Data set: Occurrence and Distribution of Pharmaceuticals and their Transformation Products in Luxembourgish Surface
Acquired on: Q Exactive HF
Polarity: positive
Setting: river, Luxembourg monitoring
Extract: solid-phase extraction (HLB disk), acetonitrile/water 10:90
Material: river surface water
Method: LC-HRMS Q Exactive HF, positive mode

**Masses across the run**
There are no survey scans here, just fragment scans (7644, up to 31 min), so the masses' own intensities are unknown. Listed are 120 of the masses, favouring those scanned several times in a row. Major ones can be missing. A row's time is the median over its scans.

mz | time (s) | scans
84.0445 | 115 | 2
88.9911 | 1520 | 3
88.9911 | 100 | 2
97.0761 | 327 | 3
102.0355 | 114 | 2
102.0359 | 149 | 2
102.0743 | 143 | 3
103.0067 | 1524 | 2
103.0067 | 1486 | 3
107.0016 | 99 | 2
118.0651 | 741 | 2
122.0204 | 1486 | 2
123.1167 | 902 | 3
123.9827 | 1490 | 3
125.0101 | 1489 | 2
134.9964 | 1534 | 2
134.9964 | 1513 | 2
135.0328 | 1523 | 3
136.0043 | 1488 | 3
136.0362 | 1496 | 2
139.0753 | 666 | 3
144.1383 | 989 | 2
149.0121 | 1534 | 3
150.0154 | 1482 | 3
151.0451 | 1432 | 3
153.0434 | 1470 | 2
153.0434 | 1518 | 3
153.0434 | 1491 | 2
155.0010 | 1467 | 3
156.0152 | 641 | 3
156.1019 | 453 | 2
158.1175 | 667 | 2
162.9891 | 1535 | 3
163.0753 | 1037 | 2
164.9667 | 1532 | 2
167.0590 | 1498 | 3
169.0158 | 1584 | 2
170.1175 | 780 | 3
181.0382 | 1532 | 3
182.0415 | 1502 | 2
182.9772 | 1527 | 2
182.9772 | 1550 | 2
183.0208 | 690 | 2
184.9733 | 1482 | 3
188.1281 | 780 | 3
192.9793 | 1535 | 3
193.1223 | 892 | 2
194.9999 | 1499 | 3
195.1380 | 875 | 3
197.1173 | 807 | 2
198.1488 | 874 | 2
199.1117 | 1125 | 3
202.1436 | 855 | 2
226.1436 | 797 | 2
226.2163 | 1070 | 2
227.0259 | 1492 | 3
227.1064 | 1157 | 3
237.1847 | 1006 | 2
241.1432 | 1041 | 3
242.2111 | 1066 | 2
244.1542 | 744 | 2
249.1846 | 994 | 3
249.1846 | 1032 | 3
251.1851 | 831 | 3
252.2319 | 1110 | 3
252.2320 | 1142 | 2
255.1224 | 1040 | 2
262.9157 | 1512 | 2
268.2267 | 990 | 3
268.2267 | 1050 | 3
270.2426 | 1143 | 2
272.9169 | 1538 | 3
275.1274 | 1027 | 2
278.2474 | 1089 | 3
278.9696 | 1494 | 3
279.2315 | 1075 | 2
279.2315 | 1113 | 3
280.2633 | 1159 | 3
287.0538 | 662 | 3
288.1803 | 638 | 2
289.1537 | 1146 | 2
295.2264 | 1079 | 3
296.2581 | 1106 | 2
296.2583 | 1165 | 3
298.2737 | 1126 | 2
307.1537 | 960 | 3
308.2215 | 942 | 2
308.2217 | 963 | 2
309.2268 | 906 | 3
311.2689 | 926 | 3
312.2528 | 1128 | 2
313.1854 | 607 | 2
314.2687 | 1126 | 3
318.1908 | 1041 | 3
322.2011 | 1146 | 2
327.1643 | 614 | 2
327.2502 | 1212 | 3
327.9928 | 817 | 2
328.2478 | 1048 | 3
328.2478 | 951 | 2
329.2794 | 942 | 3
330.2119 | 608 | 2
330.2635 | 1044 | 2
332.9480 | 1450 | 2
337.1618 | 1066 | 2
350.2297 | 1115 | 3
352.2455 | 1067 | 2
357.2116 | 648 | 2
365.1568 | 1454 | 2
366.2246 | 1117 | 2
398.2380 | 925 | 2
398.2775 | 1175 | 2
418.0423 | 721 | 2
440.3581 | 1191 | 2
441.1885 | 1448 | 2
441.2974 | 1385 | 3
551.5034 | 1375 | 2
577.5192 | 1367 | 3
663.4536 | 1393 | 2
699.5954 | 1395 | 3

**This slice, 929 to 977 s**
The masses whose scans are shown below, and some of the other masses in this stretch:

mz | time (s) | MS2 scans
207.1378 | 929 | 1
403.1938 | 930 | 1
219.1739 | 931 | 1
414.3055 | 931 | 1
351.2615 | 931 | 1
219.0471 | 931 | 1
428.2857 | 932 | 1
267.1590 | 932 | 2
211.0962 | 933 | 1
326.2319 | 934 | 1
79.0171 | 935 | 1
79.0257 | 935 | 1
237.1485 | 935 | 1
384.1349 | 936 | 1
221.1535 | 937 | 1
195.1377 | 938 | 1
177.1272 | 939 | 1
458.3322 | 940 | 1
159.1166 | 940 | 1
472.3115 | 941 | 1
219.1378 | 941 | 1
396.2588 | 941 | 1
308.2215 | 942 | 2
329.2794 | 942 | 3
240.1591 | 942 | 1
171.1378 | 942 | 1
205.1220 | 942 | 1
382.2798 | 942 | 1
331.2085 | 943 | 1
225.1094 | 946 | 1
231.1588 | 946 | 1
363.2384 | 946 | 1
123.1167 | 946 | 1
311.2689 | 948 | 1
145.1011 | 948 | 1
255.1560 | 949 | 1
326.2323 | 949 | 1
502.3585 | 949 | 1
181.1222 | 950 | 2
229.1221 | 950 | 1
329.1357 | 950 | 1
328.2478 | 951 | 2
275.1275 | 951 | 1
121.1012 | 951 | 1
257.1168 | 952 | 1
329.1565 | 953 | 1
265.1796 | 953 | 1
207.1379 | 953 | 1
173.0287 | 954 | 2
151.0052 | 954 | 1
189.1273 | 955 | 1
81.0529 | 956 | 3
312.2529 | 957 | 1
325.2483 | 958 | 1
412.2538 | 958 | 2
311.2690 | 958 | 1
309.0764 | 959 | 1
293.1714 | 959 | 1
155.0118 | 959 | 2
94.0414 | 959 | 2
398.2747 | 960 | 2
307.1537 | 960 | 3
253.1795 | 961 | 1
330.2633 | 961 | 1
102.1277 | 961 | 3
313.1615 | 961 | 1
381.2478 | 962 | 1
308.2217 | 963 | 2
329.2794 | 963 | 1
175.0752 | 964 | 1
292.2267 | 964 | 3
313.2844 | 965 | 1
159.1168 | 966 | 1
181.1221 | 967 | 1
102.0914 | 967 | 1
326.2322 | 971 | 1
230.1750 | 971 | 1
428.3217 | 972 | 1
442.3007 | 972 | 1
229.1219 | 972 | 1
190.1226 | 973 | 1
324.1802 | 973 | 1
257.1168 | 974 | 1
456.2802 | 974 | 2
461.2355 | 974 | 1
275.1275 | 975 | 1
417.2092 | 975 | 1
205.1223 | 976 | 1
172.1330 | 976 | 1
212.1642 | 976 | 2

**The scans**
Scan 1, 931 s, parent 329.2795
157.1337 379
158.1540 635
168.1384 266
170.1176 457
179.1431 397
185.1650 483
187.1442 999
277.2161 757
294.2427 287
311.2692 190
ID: Best ion formula, uncertain: C18H37N2O3+. Another ion of the same compound would help confirm this.
Fragment ions:
  157.1337 C8H17N2O+
  158.1540 C9H20NO+
  168.1384 C10H18NO+
  170.1176 C9H16NO2+
  179.1431 C12H19O+
  185.1650 C10H21N2O+
  187.1442 C9H19N2O2+
  294.2427 C18H32NO2+ (loss of H2O + NH3)
  311.2692 C18H35N2O2+ (loss of H2O)

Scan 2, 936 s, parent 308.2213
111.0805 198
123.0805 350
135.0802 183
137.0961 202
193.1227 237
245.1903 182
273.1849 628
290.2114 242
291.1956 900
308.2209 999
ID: Best ion formula, uncertain: C18H30NO3+. A better scan would help confirm this.
Fragment ions:
  111.0805 C7H11O+
  123.0805 C8H11O+
  135.0802 C9H11O+
  137.0961 C9H13O+
  193.1227 C12H17O2+
  245.1903 C17H25O+ (loss of CH5NO2)
  273.1849 C18H25O2+ (loss of H2O + NH3)
  290.2114 C18H28NO2+ (loss of H2O)
  291.1956 C18H27O3+ (loss of NH3)
  308.2209 C18H30NO3+ (precursor)

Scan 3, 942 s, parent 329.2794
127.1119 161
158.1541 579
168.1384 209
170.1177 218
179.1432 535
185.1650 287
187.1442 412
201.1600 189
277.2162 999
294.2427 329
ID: Best ion formula, uncertain: C18H37N2O3+. Another ion of the same compound would help confirm this.
Fragment ions:
  127.1119 C8H15O+
  158.1541 C9H20NO+
  168.1384 C10H18NO+
  170.1177 C9H16NO2+
  179.1432 C12H19O+
  185.1650 C10H21N2O+
  187.1442 C9H19N2O2+
  201.1600 C10H21N2O2+
  294.2427 C18H32NO2+ (loss of H2O + NH3)

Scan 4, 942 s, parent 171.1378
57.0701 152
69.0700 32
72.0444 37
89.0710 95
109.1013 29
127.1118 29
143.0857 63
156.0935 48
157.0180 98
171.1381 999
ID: Likely formula C10H18O2 ([M+H]+, ion C10H19O2+).

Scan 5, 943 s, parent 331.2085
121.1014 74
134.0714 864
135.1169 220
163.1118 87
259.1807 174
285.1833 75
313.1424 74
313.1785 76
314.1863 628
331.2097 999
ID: Low-mass fragments fit 135.1169 C10H15+, 121.1014 C9H13+. No confident formula. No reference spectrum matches.

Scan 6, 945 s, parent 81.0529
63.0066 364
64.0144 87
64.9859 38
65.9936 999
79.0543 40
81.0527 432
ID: Best ion formula, uncertain: C5H6N+. What was isolated is the M+1 isotope of that ion.

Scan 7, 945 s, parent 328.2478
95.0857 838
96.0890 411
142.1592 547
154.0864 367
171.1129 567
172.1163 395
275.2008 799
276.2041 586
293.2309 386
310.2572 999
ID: The ion is C18H34NO4+.
Fragment ions:
  95.0857 C7H11+
  154.0864 C8H12NO2+
  275.2008 C18H27O2+ (loss of 2 H2O + NH3)

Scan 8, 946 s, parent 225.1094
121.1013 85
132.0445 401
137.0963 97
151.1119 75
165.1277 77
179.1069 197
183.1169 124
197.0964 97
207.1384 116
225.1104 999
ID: Best ion formula, uncertain: C10H18NaO4+. Another ion of the same compound would help confirm this.

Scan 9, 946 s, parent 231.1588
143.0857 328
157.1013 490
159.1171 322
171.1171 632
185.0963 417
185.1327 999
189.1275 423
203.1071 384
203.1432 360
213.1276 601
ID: Best ion formula, uncertain: C12H23O4+. Another ion of the same compound would help confirm this.

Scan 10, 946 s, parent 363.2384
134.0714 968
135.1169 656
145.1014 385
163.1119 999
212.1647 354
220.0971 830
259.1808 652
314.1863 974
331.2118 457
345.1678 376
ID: Best ion formula, uncertain: C18H35O7+. Another ion of the same compound would help confirm this.

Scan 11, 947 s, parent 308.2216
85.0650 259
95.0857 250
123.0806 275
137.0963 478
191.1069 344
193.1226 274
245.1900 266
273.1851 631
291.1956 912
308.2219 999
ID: The ion is C18H30NO3+. A better scan would help confirm this.
Fragment ions:
  85.0650 C5H9O+
  95.0857 C7H11+
  123.0806 C8H11O+
  137.0963 C9H13O+
  191.1069 C12H15O2+
  193.1226 C12H17O2+
  245.1900 C17H25O+ (loss of CH5NO2)
  273.1851 C18H25O2+ (loss of H2O + NH3)
  291.1956 C18H27O3+ (loss of NH3)
  308.2219 C18H30NO3+ (precursor)

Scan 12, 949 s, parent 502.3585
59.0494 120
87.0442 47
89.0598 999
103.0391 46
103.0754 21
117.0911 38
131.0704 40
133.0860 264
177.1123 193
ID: Best ion formula, uncertain: C23H52NO10+.
Structure candidates for C23H48O10 [M+NH4]+, most likely first:
  CCCCCOCCOCCOCCOCCOCCOCCOCCOCCOCCO, p=6%
  COCCOCCOCCOCCOCCOCCOCCOCCOCCOC(C)(C)C (in silico), p=4%
  CCCCOCCOCCOCCOCCOCCOCCOCCOCCOCCOC, p=3%
  CCC(C)COCCOCCOCCOCCOCCOCCOCCOCCOCCO, p=3%
  CC(C)(C)OCCCOCCOCCOCCOCCOCCOCCOCCOCCO (in silico), p=3%
  something else, p=81%
Fragment ions:
  59.0494 C3H7O+
  87.0442 C4H7O2+
  89.0598 C4H9O2+
  103.0391 C4H7O3+
  131.0704 C6H11O3+
  133.0860 C6H13O3+
  177.1123 C8H17O4+

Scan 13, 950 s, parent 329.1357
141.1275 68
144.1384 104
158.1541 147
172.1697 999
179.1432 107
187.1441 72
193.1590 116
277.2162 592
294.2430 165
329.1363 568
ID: Best ion formula, uncertain: C17H22NaO5+. Another ion of the same compound would help confirm this. Some main peaks are unassigned, so the spectrum may be mixed.

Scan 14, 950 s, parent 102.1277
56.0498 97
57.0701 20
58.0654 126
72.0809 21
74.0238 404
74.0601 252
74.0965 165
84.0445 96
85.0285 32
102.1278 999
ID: Likely formula C6H15N ([M+H]+, ion C6H16N+).

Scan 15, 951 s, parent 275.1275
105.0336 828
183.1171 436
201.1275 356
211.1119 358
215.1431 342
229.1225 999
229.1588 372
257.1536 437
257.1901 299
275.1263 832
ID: Neutral losses: CH2O2 to 229.1225, CH2O2 + H2O to 211.1119, C2H2O3 to 201.1275. No confident formula. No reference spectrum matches.

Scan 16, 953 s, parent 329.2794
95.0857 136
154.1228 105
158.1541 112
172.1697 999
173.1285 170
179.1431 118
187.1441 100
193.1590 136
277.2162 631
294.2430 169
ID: Best ion formula, uncertain: C18H37N2O3+. Another ion of the same compound would help confirm this.
Fragment ions:
  95.0857 C7H11+
  154.1228 C9H16NO+
  158.1541 C9H20NO+
  172.1697 C10H22NO+
  173.1285 C8H17N2O2+
  179.1431 C12H19O+
  187.1441 C9H19N2O2+
  294.2430 C18H32NO2+ (loss of H2O + NH3)

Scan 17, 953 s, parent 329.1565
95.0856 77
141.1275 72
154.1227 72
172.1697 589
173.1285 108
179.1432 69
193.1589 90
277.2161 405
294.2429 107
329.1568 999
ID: Best ion formula, uncertain: C14H26NaO7+. The call may need more than this one scan.

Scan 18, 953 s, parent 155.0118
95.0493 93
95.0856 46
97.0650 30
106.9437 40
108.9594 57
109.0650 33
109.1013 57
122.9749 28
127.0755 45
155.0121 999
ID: Best ion formula, uncertain: C5H4ClN4+.

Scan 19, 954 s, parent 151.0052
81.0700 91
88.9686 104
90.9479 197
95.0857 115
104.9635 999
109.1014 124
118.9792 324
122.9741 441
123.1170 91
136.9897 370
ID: Reads as inorganic or metal-containing ion.

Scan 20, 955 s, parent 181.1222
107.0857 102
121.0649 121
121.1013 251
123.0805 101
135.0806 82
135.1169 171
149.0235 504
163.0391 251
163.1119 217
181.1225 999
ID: The ion is C11H17O2+.
Fragment ions:
  107.0857 C8H11+ (loss of C3H6O2)
  121.0649 C8H9O+ (loss of C3H8O)
  121.1013 C9H13+ (loss of C2H4O2)
  123.0805 C8H11O+ (loss of C3H6O)
  135.0806 C9H11O+ (loss of C2H6O)
  135.1169 C10H15+ (loss of CH2O2)
  163.1119 C11H15O+ (loss of H2O)
  181.1225 C11H17O2+ (precursor)

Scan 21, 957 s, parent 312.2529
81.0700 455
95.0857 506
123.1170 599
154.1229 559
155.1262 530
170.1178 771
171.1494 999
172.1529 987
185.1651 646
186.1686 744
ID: The ion is C18H34NO3+. Another ion of the same compound would help confirm this.
Fragment ions:
  81.0700 C6H9+
  95.0857 C7H11+
  123.1170 C9H15+
  154.1229 C9H16NO+
  170.1178 C9H16NO2+

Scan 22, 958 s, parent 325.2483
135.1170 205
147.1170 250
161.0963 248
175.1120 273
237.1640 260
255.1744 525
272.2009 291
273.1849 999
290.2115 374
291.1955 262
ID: Best ion formula, uncertain: C18H33N2O3+. The call may need more than this one scan.
Fragment ions:
  135.1170 C10H15+
  147.1170 C11H15+
  161.0963 C11H13O+
  175.1120 C12H15O+
  272.2009 C18H26NO+ (loss of 2 H2O + NH3)
  290.2115 C18H28NO2+ (loss of H2O + NH3)

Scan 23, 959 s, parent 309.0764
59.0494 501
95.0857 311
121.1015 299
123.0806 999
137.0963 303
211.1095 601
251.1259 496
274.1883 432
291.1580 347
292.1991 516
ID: Low-mass fragments fit 123.0806 C8H11O+, 95.0857 C7H11+, 59.0494 C3H7O+. No confident formula. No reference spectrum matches.

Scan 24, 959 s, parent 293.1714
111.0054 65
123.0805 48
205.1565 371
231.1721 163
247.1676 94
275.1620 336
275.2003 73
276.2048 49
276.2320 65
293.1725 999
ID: Likely formula C15H26O4 ([M+Na]+, ion C15H26NaO4+).
Fragment ions:
  111.0054 C3H4NaO3+
  123.0805 C8H11O+
  205.1565 C12H22NaO+ (loss of C3H4O3)
  231.1721 C14H24NaO+ (loss of CH2O3)
  247.1676 C14H24NaO2+ (loss of CH2O2)
  275.1620 C15H24NaO3+ (loss of H2O)
  293.1725 C15H26NaO4+ (precursor)

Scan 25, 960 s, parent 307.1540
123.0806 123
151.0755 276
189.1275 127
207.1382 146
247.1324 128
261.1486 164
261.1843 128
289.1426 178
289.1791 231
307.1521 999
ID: Neutral losses: H2O to 289.1426, CH2O2 to 261.1486, C2H4O2 to 247.1324. Low-mass fragments fit 123.0806 C8H11O+. No confident formula. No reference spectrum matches.

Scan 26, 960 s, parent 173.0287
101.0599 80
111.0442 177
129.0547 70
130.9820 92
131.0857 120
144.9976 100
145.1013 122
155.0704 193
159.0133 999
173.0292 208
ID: Low-mass fragments fit 111.0442 C6H7O2+, 101.0599 C5H9O2+. No confident formula. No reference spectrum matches.

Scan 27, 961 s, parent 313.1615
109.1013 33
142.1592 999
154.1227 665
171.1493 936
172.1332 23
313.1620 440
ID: Candidate ion formulas, none certain: C11H25N2O8+ 0.19. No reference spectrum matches.

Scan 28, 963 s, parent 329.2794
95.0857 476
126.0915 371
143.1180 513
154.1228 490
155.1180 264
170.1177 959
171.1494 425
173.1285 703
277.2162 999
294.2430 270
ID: Best ion formula, uncertain: C18H37N2O3+. Another ion of the same compound would help confirm this.
Fragment ions:
  95.0857 C7H11+
  126.0915 C7H12NO+
  143.1180 C7H15N2O+
  154.1228 C9H16NO+
  155.1180 C8H15N2O+
  170.1177 C9H16NO2+
  171.1494 C9H19N2O+
  173.1285 C8H17N2O2+
  294.2430 C18H32NO2+ (loss of H2O + NH3)

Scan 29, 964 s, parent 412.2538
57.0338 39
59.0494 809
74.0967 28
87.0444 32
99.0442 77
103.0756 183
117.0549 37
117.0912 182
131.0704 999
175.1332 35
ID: Likely formula C18H34O9 ([M+NH4]+, ion C18H38NO9+).
Fragment ions:
  59.0494 C3H7O+
  99.0442 C5H7O2+
  103.0756 C5H11O2+
  117.0912 C6H13O2+
  131.0704 C6H11O3+

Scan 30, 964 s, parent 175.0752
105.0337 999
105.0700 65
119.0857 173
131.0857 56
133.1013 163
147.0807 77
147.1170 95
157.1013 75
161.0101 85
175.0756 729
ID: The ion is C11H11O2+.
Fragment ions:
  105.0337 C7H5O+ (loss of C4H6O)
  105.0700 C8H9+ (loss of C3H2O2)
  119.0857 C9H11+ (loss of C2O2)
  131.0857 C10H11+ (loss of CO2)
  147.0807 C10H11O+ (loss of CO)
  175.0756 C11H11O2+ (precursor)

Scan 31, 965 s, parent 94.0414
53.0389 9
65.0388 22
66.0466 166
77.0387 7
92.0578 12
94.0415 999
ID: Neutral losses: CO to 66.0466. Low-mass fragments fit 65.0388 C5H5+, 53.0389 C4H5+. No confident formula. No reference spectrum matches.

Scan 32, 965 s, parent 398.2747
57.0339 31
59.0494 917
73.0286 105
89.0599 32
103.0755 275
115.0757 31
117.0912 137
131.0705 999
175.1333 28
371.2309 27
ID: Likely formula C18H36O8 ([M+NH4]+, ion C18H40NO8+). Class: Organooxygen compounds.
Structure candidates for C18H36O8 [M+NH4]+, most likely first:
  CC(O)COC(C)COC(C)COC(C)COC(C)COC(C)C(=O)O (in silico), p=20%
  CC(O)COC(C)COC(C)COC(C)C(=O)OC(C)COC(C)CO, p=3%
  something else, p=77%
Fragment ions:
  59.0494 C3H7O+
  73.0286 C3H5O2+
  103.0755 C5H11O2+
  117.0912 C6H13O2+
  131.0705 C6H11O3+

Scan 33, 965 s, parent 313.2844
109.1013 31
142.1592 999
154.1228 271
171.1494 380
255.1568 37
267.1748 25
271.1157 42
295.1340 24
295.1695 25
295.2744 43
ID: Best ion formula, uncertain: C18H37N2O2+.
Fragment ions:
  142.1592 C9H20N+
  154.1228 C9H16NO+
  171.1494 C9H19N2O+
  295.2744 C18H35N2O+ (loss of H2O)

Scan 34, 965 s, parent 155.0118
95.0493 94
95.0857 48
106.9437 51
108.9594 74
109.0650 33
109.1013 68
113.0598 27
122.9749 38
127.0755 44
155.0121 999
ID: Best ion formula, uncertain: C5H4ClN4+.

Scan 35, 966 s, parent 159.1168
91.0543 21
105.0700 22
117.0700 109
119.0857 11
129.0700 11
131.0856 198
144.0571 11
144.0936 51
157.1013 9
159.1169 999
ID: The ion is C12H15+.
Fragment ions:
  91.0543 C7H7+ (loss of C5H8)
  105.0700 C8H9+ (loss of C4H6)
  117.0700 C9H9+ (loss of C3H6)
  119.0857 C9H11+ (loss of C3H4)
  129.0700 C10H9+ (loss of C2H6)
  131.0856 C10H11+ (loss of C2H4)
  144.0936 C11H12+•
  159.1169 C12H15+ (precursor)

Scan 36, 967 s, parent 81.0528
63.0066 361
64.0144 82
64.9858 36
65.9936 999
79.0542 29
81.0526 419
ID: Best ion formula, uncertain: C5H6N+. What was isolated is the M+1 isotope of that ion.

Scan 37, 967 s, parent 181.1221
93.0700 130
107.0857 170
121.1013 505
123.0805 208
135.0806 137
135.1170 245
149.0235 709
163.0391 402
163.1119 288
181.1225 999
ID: The ion is C11H17O2+.
Fragment ions:
  93.0700 C7H9+ (loss of C4H8O2)
  107.0857 C8H11+ (loss of C3H6O2)
  121.1013 C9H13+ (loss of C2H4O2)
  123.0805 C8H11O+ (loss of C3H6O)
  135.0806 C9H11O+ (loss of C2H6O)
  135.1170 C10H15+ (loss of CH2O2)
  163.1119 C11H15O+ (loss of H2O)
  181.1225 C11H17O2+ (precursor)

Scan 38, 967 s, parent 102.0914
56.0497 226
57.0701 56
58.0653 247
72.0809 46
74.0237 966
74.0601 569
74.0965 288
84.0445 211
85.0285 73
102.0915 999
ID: The ion is C5H12NO+.
Fragment ions:
  56.0497 C3H6N+ (loss of C2H6O)
  57.0701 C4H9+ (loss of CH3NO)
  58.0653 C3H8N+ (loss of C2H4O)
  72.0809 C4H10N+ (loss of CH2O)
  74.0601 C3H8NO+ (loss of C2H4)
  74.0965 C4H12N+ (loss of CO)
  102.0915 C5H12NO+ (precursor)

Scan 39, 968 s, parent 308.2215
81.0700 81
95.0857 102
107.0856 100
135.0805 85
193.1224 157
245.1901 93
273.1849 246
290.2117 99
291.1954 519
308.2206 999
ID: The ion is C18H30NO3+.
Fragment ions:
  81.0700 C6H9+
  95.0857 C7H11+
  107.0856 C8H11+
  135.0805 C9H11O+
  193.1224 C12H17O2+
  245.1901 C17H25O+ (loss of CH5NO2)
  273.1849 C18H25O2+ (loss of H2O + NH3)
  290.2117 C18H28NO2+ (loss of H2O)
  291.1954 C18H27O3+ (loss of NH3)
  308.2206 C18H30NO3+ (precursor)

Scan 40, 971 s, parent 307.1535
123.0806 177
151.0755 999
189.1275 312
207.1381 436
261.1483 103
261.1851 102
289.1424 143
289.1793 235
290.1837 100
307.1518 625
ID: Neutral losses: H2O to 289.1424, CH2O2 to 261.1483. Candidate ion formulas, none certain: C17H23O5+ 0.90. Top candidate: [M+H]+ of C17H22O5. Under C17H23O5+: assigned ions: 289.1424 C17H21O4+, 261.1483 C16H21O3+, 207.1381 C13H19O2+, 189.1275 C13H17O+, 151.0755 C9H11O2+, 123.0806 C8H11O+. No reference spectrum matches.

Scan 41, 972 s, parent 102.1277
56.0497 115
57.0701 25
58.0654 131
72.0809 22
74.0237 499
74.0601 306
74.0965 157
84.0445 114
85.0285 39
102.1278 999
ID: Likely formula C6H15N ([M+H]+, ion C6H16N+).

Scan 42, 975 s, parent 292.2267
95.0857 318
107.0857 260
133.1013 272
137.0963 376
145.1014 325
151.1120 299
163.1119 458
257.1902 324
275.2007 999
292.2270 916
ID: The ion is C18H30NO2+.
Fragment ions:
  95.0857 C7H11+
  107.0857 C8H11+
  133.1013 C10H13+
  137.0963 C9H13O+
  145.1014 C11H13+
  151.1120 C10H15O+
  163.1119 C11H15O+
  257.1902 C18H25O+ (loss of H2O + NH3)
  275.2007 C18H27O2+ (loss of NH3)
  292.2270 C18H30NO2+ (precursor)

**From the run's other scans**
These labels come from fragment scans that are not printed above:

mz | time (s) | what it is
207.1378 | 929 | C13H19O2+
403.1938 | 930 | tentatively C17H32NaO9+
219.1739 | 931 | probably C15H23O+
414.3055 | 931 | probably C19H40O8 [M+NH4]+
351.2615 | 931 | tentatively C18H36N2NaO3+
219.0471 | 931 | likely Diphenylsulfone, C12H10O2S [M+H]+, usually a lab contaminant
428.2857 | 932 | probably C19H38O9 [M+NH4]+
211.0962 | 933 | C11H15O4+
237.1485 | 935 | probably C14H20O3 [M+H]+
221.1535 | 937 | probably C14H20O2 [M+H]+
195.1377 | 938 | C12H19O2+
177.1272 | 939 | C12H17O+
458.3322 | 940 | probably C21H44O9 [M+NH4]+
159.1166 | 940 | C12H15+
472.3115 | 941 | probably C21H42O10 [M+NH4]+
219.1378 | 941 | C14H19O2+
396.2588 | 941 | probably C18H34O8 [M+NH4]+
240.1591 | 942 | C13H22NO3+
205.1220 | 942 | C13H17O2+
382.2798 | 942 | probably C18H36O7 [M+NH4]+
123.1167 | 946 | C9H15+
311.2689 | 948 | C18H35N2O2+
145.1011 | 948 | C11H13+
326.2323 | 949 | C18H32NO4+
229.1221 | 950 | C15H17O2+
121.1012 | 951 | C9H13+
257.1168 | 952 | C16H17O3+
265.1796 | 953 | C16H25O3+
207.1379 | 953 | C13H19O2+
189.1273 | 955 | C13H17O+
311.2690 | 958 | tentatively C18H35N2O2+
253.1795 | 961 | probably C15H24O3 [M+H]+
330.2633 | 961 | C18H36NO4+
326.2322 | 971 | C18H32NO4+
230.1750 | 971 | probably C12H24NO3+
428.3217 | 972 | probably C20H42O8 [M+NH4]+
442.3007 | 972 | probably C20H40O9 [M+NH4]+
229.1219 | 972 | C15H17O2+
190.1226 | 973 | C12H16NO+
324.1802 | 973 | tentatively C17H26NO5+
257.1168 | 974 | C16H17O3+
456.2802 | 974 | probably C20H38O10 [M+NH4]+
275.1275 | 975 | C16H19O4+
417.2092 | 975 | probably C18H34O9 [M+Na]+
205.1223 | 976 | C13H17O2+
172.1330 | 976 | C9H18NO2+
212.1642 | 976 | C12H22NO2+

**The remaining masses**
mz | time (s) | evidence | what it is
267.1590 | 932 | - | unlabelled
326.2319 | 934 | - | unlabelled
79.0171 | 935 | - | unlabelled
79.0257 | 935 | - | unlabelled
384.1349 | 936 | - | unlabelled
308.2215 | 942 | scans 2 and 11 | tentatively C18H30NO3+
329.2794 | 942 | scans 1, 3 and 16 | tentatively C18H37N2O3+
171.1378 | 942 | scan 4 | probably C10H18O2 [M+H]+
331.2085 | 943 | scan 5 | unlabelled
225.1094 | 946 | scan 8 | tentatively C10H18NaO4+
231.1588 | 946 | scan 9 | tentatively C12H23O4+
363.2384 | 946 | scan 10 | tentatively C18H35O7+
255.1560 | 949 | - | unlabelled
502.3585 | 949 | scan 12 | tentatively C23H52NO10+
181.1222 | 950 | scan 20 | C11H17O2+
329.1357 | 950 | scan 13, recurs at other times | tentatively C17H22NaO5+ (the spectrum may be mixed) (perhaps background, or a peak's tail)
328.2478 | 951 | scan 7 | C18H34NO4+
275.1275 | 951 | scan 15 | unlabelled
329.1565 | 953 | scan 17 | tentatively C14H26NaO7+
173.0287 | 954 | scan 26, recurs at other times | unlabelled (perhaps background, or a peak's tail)
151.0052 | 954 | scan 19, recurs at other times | probably an inorganic or metal-containing ion (perhaps background, or a peak's tail)
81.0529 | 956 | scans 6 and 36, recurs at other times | perhaps an isotope peak of C5H6N+ (perhaps background, or a peak's tail)
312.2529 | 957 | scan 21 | probably C18H34NO3+
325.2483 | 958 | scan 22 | tentatively C18H33N2O3+
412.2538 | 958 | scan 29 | probably C18H34O9 [M+NH4]+
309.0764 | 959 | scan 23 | unlabelled
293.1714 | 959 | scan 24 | probably C15H26O4 [M+Na]+
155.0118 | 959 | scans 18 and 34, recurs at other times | tentatively C5H4ClN4+ (perhaps background, or a peak's tail)
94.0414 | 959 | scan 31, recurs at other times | unlabelled (perhaps background, or a peak's tail)
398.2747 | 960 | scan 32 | probably C18H36O8 [M+NH4]+
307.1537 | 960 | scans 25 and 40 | unlabelled
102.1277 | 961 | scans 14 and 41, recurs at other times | probably C6H15N [M+H]+ (perhaps background, or a peak's tail)
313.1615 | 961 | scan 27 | unlabelled
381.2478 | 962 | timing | probably [M+H]+ of the molecule that gives 398.2747 (C18H36O8)
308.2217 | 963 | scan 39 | C18H30NO3+
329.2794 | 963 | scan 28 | tentatively C18H37N2O3+
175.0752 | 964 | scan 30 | C11H11O2+
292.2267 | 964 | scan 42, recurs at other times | C18H30NO2+ (perhaps background, or a peak's tail)
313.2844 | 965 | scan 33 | tentatively C18H37N2O2+
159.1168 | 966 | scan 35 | C12H15+
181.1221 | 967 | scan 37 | C11H17O2+
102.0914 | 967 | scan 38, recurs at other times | C5H12NO+ (perhaps background, or a peak's tail)
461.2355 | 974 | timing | probably [M+Na]+ of the molecule that gives 456.2802 (C20H38O10)

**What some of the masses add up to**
- At 960 s, 2 masses probably come from one molecule, C18H36O8: 398.2747 [M+NH4]+ and 381.2478 [M+H]+.
- At 974 s, 2 masses probably come from one molecule, C20H38O10: 456.2802 [M+NH4]+ and 461.2355 [M+Na]+.